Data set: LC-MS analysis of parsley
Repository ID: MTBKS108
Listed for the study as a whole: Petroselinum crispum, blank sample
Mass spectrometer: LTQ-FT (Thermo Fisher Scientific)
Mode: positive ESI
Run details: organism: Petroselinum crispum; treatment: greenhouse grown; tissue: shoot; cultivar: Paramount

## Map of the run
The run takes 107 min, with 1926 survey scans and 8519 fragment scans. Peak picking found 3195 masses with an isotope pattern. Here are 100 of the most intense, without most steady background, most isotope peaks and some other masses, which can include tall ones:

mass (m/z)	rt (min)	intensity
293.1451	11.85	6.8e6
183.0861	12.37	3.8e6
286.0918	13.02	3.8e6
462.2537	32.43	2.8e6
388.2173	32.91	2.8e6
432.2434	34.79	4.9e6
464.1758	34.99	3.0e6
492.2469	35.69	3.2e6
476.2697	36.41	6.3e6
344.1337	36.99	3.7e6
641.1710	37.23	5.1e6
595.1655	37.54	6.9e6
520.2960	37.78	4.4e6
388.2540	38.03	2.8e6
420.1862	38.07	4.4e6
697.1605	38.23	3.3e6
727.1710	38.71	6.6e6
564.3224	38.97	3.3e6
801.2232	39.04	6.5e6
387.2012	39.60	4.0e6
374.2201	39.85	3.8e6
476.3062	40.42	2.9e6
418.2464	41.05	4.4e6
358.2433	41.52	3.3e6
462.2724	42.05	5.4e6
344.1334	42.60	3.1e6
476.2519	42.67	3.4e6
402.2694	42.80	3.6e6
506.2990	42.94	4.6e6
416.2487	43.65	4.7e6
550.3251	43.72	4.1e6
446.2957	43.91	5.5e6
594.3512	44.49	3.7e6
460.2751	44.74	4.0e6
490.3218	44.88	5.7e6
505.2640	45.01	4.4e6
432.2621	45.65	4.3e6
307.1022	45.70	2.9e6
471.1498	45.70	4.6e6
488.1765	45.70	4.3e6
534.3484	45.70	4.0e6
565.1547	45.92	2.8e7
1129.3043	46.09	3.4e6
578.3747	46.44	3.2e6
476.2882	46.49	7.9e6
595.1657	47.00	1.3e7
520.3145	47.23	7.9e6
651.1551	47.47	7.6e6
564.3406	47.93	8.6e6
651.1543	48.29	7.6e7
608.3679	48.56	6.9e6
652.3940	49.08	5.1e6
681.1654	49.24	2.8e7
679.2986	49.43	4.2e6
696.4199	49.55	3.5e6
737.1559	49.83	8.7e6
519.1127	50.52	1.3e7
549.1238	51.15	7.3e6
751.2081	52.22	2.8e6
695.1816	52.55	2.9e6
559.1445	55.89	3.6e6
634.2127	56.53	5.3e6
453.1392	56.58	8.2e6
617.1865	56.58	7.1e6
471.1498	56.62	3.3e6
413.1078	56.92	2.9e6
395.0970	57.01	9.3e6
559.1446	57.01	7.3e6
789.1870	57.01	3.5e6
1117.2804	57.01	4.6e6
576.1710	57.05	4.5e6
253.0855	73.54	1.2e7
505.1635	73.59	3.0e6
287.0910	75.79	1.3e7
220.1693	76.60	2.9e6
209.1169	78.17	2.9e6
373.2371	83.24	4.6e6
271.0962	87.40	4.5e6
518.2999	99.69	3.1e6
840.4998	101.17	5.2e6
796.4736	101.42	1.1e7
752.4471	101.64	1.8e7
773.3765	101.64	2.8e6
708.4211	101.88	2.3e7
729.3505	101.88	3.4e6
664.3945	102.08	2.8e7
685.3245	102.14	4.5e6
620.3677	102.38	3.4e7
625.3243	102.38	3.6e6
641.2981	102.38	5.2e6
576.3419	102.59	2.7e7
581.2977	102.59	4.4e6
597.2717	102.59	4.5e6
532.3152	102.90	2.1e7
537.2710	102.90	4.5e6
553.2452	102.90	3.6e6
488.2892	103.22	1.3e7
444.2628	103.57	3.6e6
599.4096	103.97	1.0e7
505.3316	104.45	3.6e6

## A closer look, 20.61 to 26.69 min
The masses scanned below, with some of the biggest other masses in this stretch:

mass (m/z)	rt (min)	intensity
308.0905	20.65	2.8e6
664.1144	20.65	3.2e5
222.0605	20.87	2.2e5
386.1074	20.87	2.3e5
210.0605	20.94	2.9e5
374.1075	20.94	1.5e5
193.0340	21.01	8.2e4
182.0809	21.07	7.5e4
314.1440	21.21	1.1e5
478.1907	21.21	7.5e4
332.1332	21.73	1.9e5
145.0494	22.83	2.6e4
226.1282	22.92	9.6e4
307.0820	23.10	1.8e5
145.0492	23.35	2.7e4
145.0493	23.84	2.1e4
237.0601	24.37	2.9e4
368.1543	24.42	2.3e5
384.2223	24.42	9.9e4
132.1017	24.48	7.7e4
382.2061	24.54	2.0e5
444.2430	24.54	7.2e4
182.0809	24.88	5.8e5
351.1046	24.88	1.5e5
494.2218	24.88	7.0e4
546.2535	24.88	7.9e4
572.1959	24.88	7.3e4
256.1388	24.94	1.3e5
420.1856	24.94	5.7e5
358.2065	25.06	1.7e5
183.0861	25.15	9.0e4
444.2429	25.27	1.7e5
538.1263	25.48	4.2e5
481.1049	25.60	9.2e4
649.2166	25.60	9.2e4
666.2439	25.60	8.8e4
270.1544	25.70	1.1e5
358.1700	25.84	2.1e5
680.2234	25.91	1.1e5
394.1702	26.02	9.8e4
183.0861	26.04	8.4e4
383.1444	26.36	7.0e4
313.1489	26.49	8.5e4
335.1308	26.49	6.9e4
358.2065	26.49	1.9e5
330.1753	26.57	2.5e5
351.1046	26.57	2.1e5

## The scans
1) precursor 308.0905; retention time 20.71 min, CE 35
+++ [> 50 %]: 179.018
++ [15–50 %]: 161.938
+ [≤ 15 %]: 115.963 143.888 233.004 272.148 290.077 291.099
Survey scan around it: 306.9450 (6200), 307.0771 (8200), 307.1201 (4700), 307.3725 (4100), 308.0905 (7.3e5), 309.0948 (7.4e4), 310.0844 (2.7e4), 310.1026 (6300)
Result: Candidate ion formulas, none certain: C10H18N3O6S+ 0.26; C11H19NO7P+ 0.10.

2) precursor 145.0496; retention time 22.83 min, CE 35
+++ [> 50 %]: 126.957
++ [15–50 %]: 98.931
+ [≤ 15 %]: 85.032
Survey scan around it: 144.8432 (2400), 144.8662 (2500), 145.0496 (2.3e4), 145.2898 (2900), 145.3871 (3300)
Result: Best ion formula, uncertain: C6H9O4+. A better scan would help confirm this. Some main peaks are unassigned, so the spectrum may be mixed.

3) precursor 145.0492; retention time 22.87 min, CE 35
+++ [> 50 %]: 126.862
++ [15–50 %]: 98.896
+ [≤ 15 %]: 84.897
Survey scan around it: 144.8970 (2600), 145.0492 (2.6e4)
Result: Best ion formula, uncertain: C6H9O4+. A better scan would help confirm this. Some main peaks are unassigned, so the spectrum may be mixed.

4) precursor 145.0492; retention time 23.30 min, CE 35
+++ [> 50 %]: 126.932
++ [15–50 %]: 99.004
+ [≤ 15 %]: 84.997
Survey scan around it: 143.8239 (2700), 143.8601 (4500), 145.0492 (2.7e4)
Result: Best ion formula, uncertain: C6H9O4+. A better scan would help confirm this. Some main peaks are unassigned, so the spectrum may be mixed.

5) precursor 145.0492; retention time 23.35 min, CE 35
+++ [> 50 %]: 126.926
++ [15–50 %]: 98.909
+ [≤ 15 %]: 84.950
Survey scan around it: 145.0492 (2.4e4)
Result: Best ion formula, uncertain: C6H9O4+. A better scan would help confirm this. Some main peaks are unassigned, so the spectrum may be mixed.

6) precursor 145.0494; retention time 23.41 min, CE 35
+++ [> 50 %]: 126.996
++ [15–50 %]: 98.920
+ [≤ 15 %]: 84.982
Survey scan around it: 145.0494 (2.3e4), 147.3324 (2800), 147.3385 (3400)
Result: Best ion formula, uncertain: C6H9O4+. Some main peaks are unassigned, so the spectrum may be mixed.

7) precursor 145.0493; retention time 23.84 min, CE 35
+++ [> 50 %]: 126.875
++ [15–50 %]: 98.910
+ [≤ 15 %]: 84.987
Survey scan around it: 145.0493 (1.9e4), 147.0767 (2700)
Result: Best ion formula, uncertain: C6H9O4+. Some main peaks are unassigned, so the spectrum may be mixed.

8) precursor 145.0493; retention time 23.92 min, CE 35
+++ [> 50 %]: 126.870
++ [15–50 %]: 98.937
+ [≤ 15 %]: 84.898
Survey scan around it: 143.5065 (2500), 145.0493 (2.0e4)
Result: Best ion formula, uncertain: C6H9O4+. Some main peaks are unassigned, so the spectrum may be mixed.

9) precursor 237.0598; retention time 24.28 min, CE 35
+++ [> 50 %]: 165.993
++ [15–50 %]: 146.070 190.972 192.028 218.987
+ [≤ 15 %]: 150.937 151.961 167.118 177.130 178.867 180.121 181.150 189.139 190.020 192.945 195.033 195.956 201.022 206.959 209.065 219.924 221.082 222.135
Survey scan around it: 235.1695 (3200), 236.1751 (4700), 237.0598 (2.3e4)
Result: Losses from the precursor: CO to 209.065.

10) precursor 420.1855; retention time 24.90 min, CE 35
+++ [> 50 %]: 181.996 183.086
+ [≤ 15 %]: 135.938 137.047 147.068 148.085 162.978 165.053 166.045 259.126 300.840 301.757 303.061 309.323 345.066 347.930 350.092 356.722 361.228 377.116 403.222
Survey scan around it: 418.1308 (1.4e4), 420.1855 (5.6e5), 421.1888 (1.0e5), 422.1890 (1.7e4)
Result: Unknown.

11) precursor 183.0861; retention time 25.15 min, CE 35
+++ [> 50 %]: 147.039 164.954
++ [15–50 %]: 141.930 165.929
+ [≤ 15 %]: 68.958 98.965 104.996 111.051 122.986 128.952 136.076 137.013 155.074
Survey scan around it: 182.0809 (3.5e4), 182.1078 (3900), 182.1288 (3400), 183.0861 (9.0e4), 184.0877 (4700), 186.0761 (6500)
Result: Best ion formula, uncertain: C6H15O6+. Some main peaks are unassigned, so the spectrum may be mixed.

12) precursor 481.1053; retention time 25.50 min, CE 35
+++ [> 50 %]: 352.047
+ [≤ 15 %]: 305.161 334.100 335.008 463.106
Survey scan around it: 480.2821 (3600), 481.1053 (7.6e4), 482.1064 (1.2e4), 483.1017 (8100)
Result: Candidate ion formulas, none certain: C16H25N4O9S2+ 0.27.

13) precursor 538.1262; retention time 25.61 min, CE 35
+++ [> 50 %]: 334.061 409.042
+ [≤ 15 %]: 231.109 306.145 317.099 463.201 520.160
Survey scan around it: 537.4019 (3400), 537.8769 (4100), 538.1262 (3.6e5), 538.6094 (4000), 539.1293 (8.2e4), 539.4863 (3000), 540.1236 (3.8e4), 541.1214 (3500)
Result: Candidate ion formulas, none certain: C27H25NO9P+ 0.27.

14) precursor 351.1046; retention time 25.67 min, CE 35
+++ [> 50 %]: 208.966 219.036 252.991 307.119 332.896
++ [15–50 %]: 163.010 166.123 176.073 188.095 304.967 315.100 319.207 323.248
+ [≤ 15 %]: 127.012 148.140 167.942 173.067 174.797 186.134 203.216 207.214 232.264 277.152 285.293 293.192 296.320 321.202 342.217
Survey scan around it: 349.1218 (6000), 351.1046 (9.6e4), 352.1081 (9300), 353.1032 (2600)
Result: No confident match or formula.

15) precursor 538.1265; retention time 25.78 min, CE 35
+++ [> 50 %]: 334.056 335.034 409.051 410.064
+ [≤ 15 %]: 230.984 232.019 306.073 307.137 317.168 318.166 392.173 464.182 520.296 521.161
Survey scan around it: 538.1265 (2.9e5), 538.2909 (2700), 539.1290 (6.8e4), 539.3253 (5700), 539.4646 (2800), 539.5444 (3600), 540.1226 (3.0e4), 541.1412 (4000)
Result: Not annotated.

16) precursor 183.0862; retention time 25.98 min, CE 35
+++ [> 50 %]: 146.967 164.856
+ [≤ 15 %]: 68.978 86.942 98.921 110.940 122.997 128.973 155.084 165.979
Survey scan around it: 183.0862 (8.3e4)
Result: Best ion formula, uncertain: C6H15O6+. Some main peaks are unassigned, so the spectrum may be mixed.

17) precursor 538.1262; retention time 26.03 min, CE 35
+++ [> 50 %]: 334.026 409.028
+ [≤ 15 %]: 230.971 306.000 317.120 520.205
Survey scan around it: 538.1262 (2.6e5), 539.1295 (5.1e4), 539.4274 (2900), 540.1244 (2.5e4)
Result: Candidate ion formulas, none certain: C27H25NO9P+ 0.31.

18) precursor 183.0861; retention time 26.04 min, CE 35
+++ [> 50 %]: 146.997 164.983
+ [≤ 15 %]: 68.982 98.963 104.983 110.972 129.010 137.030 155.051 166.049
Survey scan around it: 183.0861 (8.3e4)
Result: Best ion formula, uncertain: C6H15O6+. A better scan would help confirm this. Some main peaks are unassigned, so the spectrum may be mixed.

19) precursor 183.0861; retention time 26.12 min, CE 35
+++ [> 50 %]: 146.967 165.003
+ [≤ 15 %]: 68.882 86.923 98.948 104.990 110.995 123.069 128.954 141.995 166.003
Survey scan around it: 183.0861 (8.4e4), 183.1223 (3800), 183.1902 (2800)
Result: Best ion formula, uncertain: C6H15O6+. Some main peaks are unassigned, so the spectrum may be mixed.

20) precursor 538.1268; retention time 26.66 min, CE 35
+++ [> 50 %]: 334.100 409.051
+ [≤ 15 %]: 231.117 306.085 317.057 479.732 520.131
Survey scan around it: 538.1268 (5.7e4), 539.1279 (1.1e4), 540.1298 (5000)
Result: Candidate ion formulas, none certain: C27H25NO9P+ 0.25.

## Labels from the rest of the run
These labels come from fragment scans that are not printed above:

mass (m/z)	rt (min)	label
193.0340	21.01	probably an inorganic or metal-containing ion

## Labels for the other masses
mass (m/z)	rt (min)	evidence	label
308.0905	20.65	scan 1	unknown
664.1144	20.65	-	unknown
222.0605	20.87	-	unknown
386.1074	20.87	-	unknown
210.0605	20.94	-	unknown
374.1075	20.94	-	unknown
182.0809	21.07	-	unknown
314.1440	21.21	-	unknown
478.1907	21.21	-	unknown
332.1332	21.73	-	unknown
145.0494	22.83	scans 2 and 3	tentatively C6H9O4+ (the spectrum may be mixed)
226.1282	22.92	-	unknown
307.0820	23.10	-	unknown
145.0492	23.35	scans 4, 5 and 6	tentatively C6H9O4+ (the spectrum may be mixed)
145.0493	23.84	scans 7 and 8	tentatively C6H9O4+ (the spectrum may be mixed)
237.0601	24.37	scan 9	unknown
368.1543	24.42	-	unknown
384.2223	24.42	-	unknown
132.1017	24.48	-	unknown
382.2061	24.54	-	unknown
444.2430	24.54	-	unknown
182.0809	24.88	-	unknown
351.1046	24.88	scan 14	unknown
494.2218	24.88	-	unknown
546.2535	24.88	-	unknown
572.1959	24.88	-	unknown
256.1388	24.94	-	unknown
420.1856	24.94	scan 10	unknown
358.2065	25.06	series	probably a PEG-type polymer or detergent, in a series 44.026 Da apart in neutral mass
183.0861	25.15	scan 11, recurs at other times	tentatively C6H15O6+ (the spectrum may be mixed) (perhaps background, or a peak's tail)
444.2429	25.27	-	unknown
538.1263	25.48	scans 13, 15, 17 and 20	unknown
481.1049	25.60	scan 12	unknown
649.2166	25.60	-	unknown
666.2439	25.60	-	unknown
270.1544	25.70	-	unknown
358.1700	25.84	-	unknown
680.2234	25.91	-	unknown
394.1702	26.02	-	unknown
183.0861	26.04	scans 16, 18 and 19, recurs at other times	tentatively C6H15O6+ (the spectrum may be mixed) (perhaps background, or a peak's tail)
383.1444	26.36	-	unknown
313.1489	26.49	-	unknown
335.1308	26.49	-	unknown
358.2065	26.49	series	probably a PEG-type polymer or detergent, in a series 44.026 Da apart in neutral mass
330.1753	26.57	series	probably a PEG-type polymer or detergent, in a series 44.026 Da apart in neutral mass
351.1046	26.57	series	probably a PEG-type polymer or detergent, in a series 44.026 Da apart in neutral mass